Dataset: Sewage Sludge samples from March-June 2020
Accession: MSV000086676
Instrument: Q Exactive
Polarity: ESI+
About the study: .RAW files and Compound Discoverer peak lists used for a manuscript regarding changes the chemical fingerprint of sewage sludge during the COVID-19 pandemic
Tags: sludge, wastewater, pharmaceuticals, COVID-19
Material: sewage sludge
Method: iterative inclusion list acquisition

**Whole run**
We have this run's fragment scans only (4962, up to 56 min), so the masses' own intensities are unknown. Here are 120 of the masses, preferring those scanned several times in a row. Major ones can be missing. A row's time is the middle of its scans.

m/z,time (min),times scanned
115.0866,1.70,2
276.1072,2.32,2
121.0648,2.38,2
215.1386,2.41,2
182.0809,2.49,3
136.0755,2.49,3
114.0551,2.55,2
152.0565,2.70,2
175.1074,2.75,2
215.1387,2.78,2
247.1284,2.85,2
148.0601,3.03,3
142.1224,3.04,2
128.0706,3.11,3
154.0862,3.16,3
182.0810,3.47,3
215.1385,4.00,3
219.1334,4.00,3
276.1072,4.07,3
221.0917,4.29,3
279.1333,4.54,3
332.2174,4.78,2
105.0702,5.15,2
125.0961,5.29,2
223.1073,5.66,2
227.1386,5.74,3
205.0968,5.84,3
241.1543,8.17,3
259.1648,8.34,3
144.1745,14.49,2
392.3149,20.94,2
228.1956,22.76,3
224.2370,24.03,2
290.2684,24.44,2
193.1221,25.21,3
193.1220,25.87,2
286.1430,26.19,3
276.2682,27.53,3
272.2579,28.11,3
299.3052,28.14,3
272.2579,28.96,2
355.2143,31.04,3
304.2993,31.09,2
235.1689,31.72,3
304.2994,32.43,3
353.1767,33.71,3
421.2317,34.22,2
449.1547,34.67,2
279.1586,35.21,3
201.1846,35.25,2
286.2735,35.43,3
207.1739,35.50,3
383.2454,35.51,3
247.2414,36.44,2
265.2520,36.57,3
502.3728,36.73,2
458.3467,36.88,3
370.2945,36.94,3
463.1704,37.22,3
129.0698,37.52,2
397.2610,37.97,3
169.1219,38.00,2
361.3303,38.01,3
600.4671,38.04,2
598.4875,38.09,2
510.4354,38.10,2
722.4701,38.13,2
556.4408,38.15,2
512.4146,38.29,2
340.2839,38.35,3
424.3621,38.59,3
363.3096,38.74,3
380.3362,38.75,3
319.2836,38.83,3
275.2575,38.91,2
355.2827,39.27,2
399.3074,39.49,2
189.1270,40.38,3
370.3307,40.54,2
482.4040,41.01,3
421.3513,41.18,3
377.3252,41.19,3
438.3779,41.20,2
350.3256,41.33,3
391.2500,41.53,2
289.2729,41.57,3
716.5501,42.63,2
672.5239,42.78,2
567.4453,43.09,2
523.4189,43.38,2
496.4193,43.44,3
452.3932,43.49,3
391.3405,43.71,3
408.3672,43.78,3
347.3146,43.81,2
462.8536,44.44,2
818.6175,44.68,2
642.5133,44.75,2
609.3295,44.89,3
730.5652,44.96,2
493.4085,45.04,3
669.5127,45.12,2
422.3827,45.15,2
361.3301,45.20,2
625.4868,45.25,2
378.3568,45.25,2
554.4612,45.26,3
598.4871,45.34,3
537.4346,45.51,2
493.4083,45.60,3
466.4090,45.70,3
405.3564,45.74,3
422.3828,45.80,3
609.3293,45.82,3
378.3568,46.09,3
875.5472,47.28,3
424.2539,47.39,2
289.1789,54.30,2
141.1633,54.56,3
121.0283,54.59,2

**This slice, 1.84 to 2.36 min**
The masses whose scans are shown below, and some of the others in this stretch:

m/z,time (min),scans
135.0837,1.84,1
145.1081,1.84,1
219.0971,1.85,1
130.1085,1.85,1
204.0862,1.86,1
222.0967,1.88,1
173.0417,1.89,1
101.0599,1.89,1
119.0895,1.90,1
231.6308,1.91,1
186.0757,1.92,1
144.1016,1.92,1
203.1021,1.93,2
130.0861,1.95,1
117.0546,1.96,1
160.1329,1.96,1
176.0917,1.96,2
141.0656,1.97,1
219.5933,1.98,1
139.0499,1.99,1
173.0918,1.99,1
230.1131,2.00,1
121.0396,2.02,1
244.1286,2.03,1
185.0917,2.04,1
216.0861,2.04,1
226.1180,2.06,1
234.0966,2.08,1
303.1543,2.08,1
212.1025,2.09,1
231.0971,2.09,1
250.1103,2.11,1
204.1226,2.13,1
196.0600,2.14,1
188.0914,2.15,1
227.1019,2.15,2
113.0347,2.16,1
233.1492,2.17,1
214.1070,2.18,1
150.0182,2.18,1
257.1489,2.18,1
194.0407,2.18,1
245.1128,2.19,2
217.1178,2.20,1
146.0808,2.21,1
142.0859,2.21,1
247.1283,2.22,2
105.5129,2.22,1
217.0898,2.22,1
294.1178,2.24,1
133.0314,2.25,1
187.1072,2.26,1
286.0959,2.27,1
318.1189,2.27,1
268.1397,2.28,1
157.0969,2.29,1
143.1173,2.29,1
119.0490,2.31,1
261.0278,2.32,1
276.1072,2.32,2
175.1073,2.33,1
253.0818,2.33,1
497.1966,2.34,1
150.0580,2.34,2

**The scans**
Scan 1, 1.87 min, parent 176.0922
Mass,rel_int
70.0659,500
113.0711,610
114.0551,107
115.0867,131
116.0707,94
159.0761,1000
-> By mass alone: 116.0707 C5H10NO2+, 115.0867 C5H11N2O+, 114.0551 C5H8NO2+, 113.0711 C5H9N2O+. Formula: undetermined. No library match.

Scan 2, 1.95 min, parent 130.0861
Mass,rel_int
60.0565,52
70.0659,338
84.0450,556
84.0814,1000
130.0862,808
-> Neutral losses: CH2O2 to 84.0814, C2H6O to 84.0450, C2H4O2 to 70.0659. Assigned ions: 84.0814 C5H10N+, 84.0450 C4H6NO+. [M+H]+ of C6H11NO2; best candidate, uncertain: Pipecolic acid, O=C(O)C1CCCCN1. (p = 0.69). Class: Carboxylic acids and derivatives.
Structure candidates for C6H11NO2 [M+H]+, most likely first:
  Pipecolic acid, O=C(O)C1CCCCN1: 0.69
  something else: 0.31

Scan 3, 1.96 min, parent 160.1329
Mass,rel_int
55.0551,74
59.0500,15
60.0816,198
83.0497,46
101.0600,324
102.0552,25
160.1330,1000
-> Composition C8H18NO2+; not identified further. (p = 1.00)

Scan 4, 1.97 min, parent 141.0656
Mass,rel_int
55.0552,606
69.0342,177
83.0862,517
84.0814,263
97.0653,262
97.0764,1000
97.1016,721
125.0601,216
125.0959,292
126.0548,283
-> Neutral losses: CO2 to 97.0764. Composition C6H9N2O2+; not identified further.

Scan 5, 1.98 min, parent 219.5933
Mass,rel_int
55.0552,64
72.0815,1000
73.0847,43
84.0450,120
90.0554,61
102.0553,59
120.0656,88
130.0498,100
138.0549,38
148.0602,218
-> Formula: undetermined. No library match.

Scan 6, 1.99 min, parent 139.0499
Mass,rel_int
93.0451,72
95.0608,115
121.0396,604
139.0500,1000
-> Losses: H2O (water) to 121.0396, CO2 (carbon dioxide) to 95.0608, CH2O2 (formic acid (or H2O + CO)) to 93.0451. Level 2: Urocanic acid | C6H6N2O2 | [M+H]+ | O=C(O)C=Cc1c[nH]cn1. Belongs to Organoheterocyclic compounds / Azoles.

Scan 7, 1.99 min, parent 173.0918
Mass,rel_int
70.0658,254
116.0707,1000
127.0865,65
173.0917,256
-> Peaks explained: 127.0865 C6H11N2O+, 116.0707 C5H10NO2+, 70.0658 C4H8N+. Glycyl-L-proline, NCC(=O)N1CCCC1C(=O)O or a close isomer (C7H12N2O3, [M+H]+). (p = 0.90) Class: Carboxylic acids and derivatives.

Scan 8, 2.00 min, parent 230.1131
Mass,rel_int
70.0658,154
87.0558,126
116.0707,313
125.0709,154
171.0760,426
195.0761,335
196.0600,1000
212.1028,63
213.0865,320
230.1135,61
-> Neutral losses: NH3 to 213.0865, H2O + NH3 to 195.0761. Composition C9H16N3O4+; not identified further. (p = 1.00) Class: Carboxylic acids and derivatives.

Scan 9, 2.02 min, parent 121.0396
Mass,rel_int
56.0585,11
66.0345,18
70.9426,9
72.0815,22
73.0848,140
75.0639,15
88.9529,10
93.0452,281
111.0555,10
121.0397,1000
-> Elutes with scan 6, and together they fit one molecule, C6H6N2O2, as [M+H]+ there and [M+H-H2O]+ here. C6H6N2O2, seen as [M+H-H2O]+; assigned to Urocanic acid, O=C(O)C=Cc1cnc[nH]1. (p = 0.92). Class: Azoles.
Structure candidates for C6H6N2O2 [M+H-H2O]+, most likely first:
  Urocanic acid, O=C(O)C=Cc1cnc[nH]1: 0.92
  something else: 0.08

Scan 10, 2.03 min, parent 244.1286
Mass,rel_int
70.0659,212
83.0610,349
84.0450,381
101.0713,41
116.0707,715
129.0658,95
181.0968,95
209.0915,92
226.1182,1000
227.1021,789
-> Neutral losses: NH3 to 227.1021, H2O to 226.1182. Tentatively glutaminylproline, NC(=O)CCC(N)C(=O)N1CCCC1C(=O)O or a related isomer (C10H17N3O4, [M+H]+). (p = 0.61) Class: Carboxylic acids and derivatives.

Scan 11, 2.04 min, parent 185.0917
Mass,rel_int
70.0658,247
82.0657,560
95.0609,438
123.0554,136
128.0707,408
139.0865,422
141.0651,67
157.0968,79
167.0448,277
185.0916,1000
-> Composition C8H13N2O3+; not identified further. (p = 0.98) Class: Carboxylic acids and derivatives.

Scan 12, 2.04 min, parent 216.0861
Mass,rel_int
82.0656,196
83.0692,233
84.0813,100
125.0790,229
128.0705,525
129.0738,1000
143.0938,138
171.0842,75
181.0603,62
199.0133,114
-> Composition C9H14NO5+; not identified further. This scan alone may not settle the call. Much of the strong signal is not assigned to this ion.

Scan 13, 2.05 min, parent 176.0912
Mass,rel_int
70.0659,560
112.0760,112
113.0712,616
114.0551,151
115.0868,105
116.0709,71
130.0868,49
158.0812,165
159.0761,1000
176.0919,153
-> Neutral losses: H2O to 158.0812, CH2O2 + H2O to 112.0760. Fragment formulas: 158.0812 C7H12NO3+, 114.0551 C5H8NO2+, 112.0760 C6H10NO+, 70.0659 C4H8N+. Likely formula C7H13NO4 ([M+H]+, ion C7H14NO4+). Much of the strong signal is not assigned to this ion.

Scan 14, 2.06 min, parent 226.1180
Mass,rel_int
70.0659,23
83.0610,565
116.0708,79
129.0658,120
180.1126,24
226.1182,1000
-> Appears at about the same time as scan 10, and together they fit one molecule, C10H17N3O4, as [M+H]+ there and [M+H-H2O]+ here. The ion is then C10H16N3O3+.

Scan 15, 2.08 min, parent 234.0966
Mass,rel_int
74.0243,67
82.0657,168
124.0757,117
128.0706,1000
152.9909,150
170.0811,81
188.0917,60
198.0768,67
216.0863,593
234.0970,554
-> Likely formula C9H15NO6 ([M+H]+, ion C9H16NO6+). (p = 0.99).
Structure candidates for C9H15NO6 [M+H]+, most likely first:
  2-[(1-carboxy-2-methylpropyl)amino]butanedioic acid, CC(C)C(NC(CC(=O)O)C(=O)O)C(=O)O: 0.35
  2-[[(1S)-1-carboxyethyl]amino]hexanedioic acid, CC(NC(CCCC(=O)O)C(=O)O)C(=O)O: 0.08
  something else: 0.57

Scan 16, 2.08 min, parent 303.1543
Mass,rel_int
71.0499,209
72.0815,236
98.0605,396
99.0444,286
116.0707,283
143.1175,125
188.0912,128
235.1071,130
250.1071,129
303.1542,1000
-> Composition C13H23N2O6+; not identified further. (p = 0.96).
Structure candidates for C13H22N2O6 [M+H]+, most likely first:
  Mycosporine glutaminol, COC1=C(NC(CO)CCC(N)=O)CC(O)(CO)CC1=O: 0.18
  something else: 0.82

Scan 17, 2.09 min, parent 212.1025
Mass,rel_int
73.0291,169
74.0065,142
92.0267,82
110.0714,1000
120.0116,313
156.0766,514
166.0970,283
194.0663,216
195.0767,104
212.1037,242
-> Likely formula C9H13N3O3 ([M+H]+, ion C9H14N3O3+). (p = 0.96) Class: Carboxylic acids and derivatives.

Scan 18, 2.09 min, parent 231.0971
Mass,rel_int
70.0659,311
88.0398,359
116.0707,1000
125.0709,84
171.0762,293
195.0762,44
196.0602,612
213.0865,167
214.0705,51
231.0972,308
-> Neutral losses: H2O to 213.0865, H2O + NH3 to 196.0602, C2H4O2 to 171.0762. [M+H]+ of C9H14N2O5; probably Aspartyl-proline, NC(CC(=O)O)C(=O)N1CCCC1C(=O)O or a near isomer. (p = 0.71) Class: Carboxylic acids and derivatives.

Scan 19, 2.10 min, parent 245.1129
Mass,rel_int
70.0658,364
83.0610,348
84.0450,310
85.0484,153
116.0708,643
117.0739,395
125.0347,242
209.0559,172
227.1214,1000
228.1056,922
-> Neutral losses: C5H7NO3 to 116.0708, C6H10O5 to 83.0610. Tentative composition C10H17N2O5+. Another ion of the same compound would help confirm this. Much of the strong signal is not assigned to this ion.

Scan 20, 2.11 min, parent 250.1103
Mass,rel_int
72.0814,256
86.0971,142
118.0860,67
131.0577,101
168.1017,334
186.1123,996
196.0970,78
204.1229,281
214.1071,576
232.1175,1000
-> By mass alone: 86.0971 C5H12N+, 72.0814 C4H10N+. Formula: undetermined. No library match.

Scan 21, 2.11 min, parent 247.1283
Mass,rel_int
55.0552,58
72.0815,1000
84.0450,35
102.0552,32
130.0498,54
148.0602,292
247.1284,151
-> Assigned ions: 148.0602 C5H10NO4+, 130.0498 C5H8NO3+, 72.0815 C4H10N+, 55.0552 C4H7+. [M+H]+ of C10H18N2O5; probably Val-Glu, CC(C)C(N)C(=O)NC(CCC(=O)O)C(=O)O or a near isomer. (p = 0.83) Class: Carboxylic acids and derivatives.

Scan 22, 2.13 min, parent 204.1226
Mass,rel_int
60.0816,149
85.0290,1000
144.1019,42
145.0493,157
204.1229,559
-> Fragment formulas: 145.0493 C6H9O4+, 85.0290 C4H5O2+, 60.0816 C3H10N+. Composition C9H18NO4+; not identified further. (p = 1.00) Class: Carboxylic acids and derivatives.

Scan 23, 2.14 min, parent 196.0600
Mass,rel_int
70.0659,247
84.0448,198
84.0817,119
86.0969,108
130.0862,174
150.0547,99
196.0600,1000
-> Neutral losses: CH2O2 to 150.0547. Composition C9H10NO4+; not identified further. May be an in-source fragment.

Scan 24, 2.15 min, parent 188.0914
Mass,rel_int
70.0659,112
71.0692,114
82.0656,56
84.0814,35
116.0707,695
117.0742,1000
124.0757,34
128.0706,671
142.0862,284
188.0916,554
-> Neutral losses: CH2O2 to 142.0862, C2H4O2 to 128.0706. Likely formula C8H13NO4 ([M+H]+, ion C8H14NO4+). (p = 0.95). Class: Carboxylic acids and derivatives.
Structure candidates for C8H13NO4 [M+H]+, most likely first:
  1-(2-carboxyethyl)pyrrolidine-2-carboxylic acid, O=C(O)CCN1CCCC1C(=O)O: 0.45
  6-(carboxymethyl)piperidine-2-carboxylic acid, O=C(O)CC1CCCC(C(=O)O)N1: 0.03
  something else: 0.52

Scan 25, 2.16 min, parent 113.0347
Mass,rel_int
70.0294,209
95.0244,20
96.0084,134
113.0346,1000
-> Neutral losses: NH3 to 96.0084, HNCO to 70.0294. Peaks explained: 96.0084 C4H2NO2+, 95.0244 C4H3N2O+, 70.0294 C3H4NO+. Likely Uracil, O=c1cc[nH]c(=O)[nH]1 (C4H4N2O2, [M+H]+). (p = 0.80). Class: Diazines.
Structure candidates for C4H4N2O2 [M+H]+, most likely first:
  Uracil, O=c1cc[nH]c(=O)[nH]1: 0.80
  something else: 0.20

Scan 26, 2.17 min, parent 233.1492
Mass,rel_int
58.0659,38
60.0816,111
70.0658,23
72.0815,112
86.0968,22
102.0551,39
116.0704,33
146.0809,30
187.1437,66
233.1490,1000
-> Composition C10H21N2O4+; not identified further. (p = 1.00)

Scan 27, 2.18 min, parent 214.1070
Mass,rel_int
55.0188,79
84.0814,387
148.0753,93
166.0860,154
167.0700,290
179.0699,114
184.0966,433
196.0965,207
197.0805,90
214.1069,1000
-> Neutral losses: NH3 to 197.0805, H2O to 196.0965, CH2O to 184.0966, H2O + NH3 to 179.0699. Likely formula C10H15NO4 ([M+H]+, ion C10H16NO4+). (p = 0.75)

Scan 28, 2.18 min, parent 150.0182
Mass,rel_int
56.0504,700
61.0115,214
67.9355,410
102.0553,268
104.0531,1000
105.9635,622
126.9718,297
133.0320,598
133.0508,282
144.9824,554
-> Formula: undetermined. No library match.

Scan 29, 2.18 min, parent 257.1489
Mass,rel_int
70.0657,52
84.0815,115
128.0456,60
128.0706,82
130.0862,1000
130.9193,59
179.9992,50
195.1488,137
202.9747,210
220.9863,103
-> Tentative composition C12H21N2O4+. This spectrum alone may not be enough to confirm it. (p = 0.53).
Structure candidates for C12H20N2O4 [M+H]+, most likely first:
  2-amino-6-(3-prop-2-ynoxypropanoylamino)hexanoic acid, C#CCOCCC(=O)NCCCCC(N)C(=O)O: 0.11
  something else: 0.89

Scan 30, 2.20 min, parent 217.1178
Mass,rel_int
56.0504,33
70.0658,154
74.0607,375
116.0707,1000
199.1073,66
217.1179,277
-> Neutral formula C9H16N2O4 ([M+H]+); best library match H-thr-pro-oh, SMILES CC(O)C(N)C(=O)N1CCCC1C(=O)O.

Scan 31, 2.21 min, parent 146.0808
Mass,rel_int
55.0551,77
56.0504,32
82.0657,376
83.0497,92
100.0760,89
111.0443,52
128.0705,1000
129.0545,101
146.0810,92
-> Composition C6H12NO3+; not identified further. (p = 1.00)

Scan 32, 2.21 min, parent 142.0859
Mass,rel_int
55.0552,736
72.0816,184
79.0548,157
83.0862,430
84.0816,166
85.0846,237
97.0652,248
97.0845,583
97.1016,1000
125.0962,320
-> Neutral losses: CH3NO to 97.0652. Fragments: 83.0862 C6H11+, 55.0552 C4H7+. Composition C7H12NO2+; not identified further. Much of the strong signal is not assigned to this ion.

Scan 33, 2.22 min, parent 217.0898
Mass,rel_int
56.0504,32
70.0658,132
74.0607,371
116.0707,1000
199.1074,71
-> Likely formula C9H13NO5 ([M+H]+, ion C9H14NO5+). The selected precursor is its M+1 isotope peak. (p = 0.70)

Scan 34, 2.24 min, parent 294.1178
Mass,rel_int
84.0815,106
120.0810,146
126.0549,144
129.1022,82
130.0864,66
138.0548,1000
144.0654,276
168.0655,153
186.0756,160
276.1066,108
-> Fragments: 186.0756 C8H12NO4+, 168.0655 C8H10NO3+, 144.0654 C6H10NO3+, 138.0548 C7H8NO2+. Putatively N-Acetylmuramic Acid (C11H19NO8, [M+H]+): CC(=O)NC1C(O)OC(CO)C(O)C1OC(C)C(=O)O. Class: Organic oxygen compounds / Organooxygen compounds.

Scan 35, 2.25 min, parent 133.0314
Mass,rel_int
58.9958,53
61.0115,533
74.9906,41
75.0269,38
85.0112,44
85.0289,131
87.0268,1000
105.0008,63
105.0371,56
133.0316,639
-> Likely formula C5H8O2S ([M+H]+, ion C5H9O2S+). (p = 0.93).
Structure candidates for C5H8O2S [M+H]+, most likely first:
  3-methylsulfanyloxolan-2-one, CSC1CCOC1=O: 0.42
  something else: 0.58

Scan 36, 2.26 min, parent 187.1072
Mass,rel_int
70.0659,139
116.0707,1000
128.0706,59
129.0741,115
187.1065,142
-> Likely formula C8H14N2O3 ([M+H]+, ion C8H15N2O3+). (p = 0.97). Class: Carboxylic acids and derivatives.
Structure candidates for C8H14N2O3 [M+H]+, most likely first:
  Alanyl-proline, CC(N)C(=O)N1CCCC1C(=O)O: 0.24
  1-[2-(methylamino)acetyl]pyrrolidine-2-carboxylic acid, CNCC(=O)N1CCCC1C(=O)O: 0.03
  something else: 0.73

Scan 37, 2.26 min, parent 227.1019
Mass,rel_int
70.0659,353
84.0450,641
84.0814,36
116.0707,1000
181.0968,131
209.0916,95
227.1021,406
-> Neutral formula C10H14N2O4 ([M+H]+); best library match PyroGlu-Pro, SMILES O=C1CCC(C(=O)N2CCCC2C(=O)O)N1.

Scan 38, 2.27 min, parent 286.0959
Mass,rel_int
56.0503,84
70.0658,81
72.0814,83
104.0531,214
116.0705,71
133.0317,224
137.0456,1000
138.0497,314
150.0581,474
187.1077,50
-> By mass alone: 116.0705 C5H10NO2+, 72.0814 C4H10N+, 70.0658 C4H8N+. Formula: undetermined. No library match.

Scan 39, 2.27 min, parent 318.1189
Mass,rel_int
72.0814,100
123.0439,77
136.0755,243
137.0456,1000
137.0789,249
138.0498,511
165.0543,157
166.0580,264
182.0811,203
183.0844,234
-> By mass alone: 137.0456 C5H5N4O+, 123.0439 C7H7O2+, 72.0814 C4H10N+. Candidate ion formulas, none certain: C14H24NO3S2+, score 0.14. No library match.

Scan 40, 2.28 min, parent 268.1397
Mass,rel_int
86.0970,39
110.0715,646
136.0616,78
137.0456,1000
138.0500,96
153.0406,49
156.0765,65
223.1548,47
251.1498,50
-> Likely formula C11H17N5O3 ([M+H]+, ion C11H18N5O3+). (p = 0.84) Class: Carboxylic acids and derivatives. This scan alone may not settle the call.

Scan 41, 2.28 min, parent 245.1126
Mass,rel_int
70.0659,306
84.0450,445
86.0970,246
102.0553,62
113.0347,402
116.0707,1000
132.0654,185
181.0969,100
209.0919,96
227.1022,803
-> Neutral losses: H2O to 227.1022, CH2O2 + H2O to 181.0969, C5H7NO3 to 116.0707. Fragments: 227.1022 C10H15N2O4+, 116.0707 C5H10NO2+. Tentatively Glu-Pro, NC(CCC(=O)O)C(=O)N1CCCC1C(=O)O or a related isomer (C10H16N2O5, [M+H]+). (p = 0.63) Class: Carboxylic acids and derivatives.

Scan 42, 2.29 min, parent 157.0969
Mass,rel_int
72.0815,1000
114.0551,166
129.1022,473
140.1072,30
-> Composition C7H13N2O2+; not identified further. (p = 1.00)

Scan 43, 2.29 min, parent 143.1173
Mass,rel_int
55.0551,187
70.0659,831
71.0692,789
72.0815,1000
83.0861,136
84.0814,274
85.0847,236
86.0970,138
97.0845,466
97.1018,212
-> Fragments: 84.0814 C5H10N+, 72.0815 C4H10N+, 70.0659 C4H8N+, 55.0551 C4H7+. Tentative composition C7H15N2O+. (p = 0.54)

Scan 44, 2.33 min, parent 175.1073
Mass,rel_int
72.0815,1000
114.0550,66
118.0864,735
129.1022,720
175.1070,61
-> Neutral formula C7H14N2O3 ([M+H]+); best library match Gly-Val, SMILES OC(=O)C(N=C(O)CN)C(C)C. Could also be CC(CC(N)=O)NC(C)C(=O)O.

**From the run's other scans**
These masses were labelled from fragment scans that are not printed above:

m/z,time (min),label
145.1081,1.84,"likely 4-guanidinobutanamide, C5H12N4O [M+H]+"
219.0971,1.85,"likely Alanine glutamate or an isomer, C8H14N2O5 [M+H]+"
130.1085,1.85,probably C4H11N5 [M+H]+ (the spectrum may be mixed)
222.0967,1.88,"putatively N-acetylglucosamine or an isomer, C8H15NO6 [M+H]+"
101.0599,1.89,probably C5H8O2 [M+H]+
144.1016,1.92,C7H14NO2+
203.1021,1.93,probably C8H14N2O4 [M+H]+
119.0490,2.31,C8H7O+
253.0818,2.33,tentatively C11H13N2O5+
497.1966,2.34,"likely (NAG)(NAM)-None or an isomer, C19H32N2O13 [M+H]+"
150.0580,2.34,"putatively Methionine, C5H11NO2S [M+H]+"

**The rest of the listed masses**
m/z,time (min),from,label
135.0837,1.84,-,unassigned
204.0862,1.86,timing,probably [M+H-H2O]+ of the molecule that gives 222.0967 (putatively N-acetylglucosamine or an isomer)
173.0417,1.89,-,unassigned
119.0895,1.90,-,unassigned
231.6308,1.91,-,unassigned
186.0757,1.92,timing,probably [M+H-2H2O]+ of the molecule that gives 222.0967 (putatively N-acetylglucosamine or an isomer)
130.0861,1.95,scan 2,"tentatively Pipecolic acid, C6H11NO2 [M+H]+"
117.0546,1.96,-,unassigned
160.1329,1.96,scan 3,C8H18NO2+
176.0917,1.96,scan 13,probably C7H13NO4 [M+H]+ (the spectrum may be mixed)
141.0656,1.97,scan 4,probably C6H9N2O2+
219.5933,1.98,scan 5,unassigned
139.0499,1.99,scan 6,"putatively Urocanic acid, C6H6N2O2 [M+H]+"
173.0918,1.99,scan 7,"Glycyl-L-proline or an isomer, C7H12N2O3 [M+H]+"
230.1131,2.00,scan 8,C9H16N3O4+
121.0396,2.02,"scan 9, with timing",probably [M+H-H2O]+ of the molecule that gives 139.0499 (putatively Urocanic acid)
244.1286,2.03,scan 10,"tentatively glutaminylproline or an isomer, C10H17N3O4 [M+H]+"
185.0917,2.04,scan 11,C8H13N2O3+
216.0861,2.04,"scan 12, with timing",probably [M+H-H2O]+ of the molecule that gives 234.0966 (C9H15NO6)
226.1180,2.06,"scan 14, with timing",probably [M+H-H2O]+ of the molecule that gives 244.1286 (tentatively glutaminylproline or an isomer)
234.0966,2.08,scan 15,probably C9H15NO6 [M+H]+
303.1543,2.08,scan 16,C13H23N2O6+
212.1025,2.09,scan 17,probably C9H13N3O3 [M+H]+
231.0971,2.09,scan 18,"likely Aspartyl-proline or an isomer, C9H14N2O5 [M+H]+"
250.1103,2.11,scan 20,unassigned
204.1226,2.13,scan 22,C9H18NO4+
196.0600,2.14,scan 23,probably C9H10NO4+
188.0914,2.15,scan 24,probably C8H13NO4 [M+H]+
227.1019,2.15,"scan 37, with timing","putatively PyroGlu-Pro, C10H14N2O4 [M+H]+, though it may just be [M+H-H2O]+ of the molecule that gives 245.1128 (tentatively Glu-Pro or an isomer)"
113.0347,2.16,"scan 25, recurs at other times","likely Uracil, C4H4N2O2 [M+H]+ (perhaps background, or a peak's tail)"
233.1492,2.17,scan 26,C10H21N2O4+
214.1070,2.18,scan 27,probably C10H15NO4 [M+H]+
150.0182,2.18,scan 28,unassigned
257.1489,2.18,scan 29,tentatively C12H21N2O4+
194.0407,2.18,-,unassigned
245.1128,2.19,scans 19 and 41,"tentatively Glu-Pro or an isomer, C10H16N2O5 [M+H]+"
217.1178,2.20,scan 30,"putatively H-thr-pro-oh, C9H16N2O4 [M+H]+"
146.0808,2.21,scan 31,C6H12NO3+
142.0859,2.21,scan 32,probably C7H12NO2+ (the spectrum may be mixed)
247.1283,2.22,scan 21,"likely Val-Glu or an isomer, C10H18N2O5 [M+H]+"
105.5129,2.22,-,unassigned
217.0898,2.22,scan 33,perhaps an isotope peak of C9H14NO5+
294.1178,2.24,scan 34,"putatively N-Acetylmuramic Acid, C11H19NO8 [M+H]+"
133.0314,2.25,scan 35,probably C5H8O2S [M+H]+
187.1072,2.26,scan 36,probably C8H14N2O3 [M+H]+
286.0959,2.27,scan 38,unassigned
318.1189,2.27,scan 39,unassigned
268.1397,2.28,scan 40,probably C11H17N5O3 [M+H]+
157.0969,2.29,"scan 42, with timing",probably [M+H-H2O]+ of the molecule that gives 175.1073 (putatively Gly-Val or an isomer)
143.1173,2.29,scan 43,tentatively C7H15N2O+
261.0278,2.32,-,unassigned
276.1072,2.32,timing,probably [M+H-H2O]+ of the molecule that gives 294.1178 (putatively N-Acetylmuramic Acid)
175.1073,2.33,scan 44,"putatively Gly-Val or an isomer, C7H14N2O3 [M+H]+"

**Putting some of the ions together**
- At 1.88 min, 3 masses probably come from one molecule, putatively N-acetylglucosamine or an isomer (C8H15NO6): 222.0967 [M+H]+, 204.0862 [M+H-H2O]+ and 186.0757 [M+H-2H2O]+.
- At 1.99 min, 2 masses probably come from one molecule, putatively Urocanic acid (C6H6N2O2): 139.0499 [M+H]+ and 121.0396 [M+H-H2O]+.
- At 2.03 min, 2 masses probably come from one molecule, tentatively glutaminylproline or an isomer (C10H17N3O4): 244.1286 [M+H]+ and 226.1180 [M+H-H2O]+.
- At 2.08 min, 2 masses probably come from one molecule, C9H15NO6: 234.0966 [M+H]+ and 216.0861 [M+H-H2O]+.
- At 2.24 min, 2 masses probably come from one molecule, putatively N-Acetylmuramic Acid (C11H19NO8): 294.1178 [M+H]+ and 276.1072 [M+H-H2O]+.
- At 2.33 min, 2 masses probably come from one molecule, putatively Gly-Val or an isomer (C7H14N2O3): 175.1073 [M+H]+ and 157.0969 [M+H-H2O]+.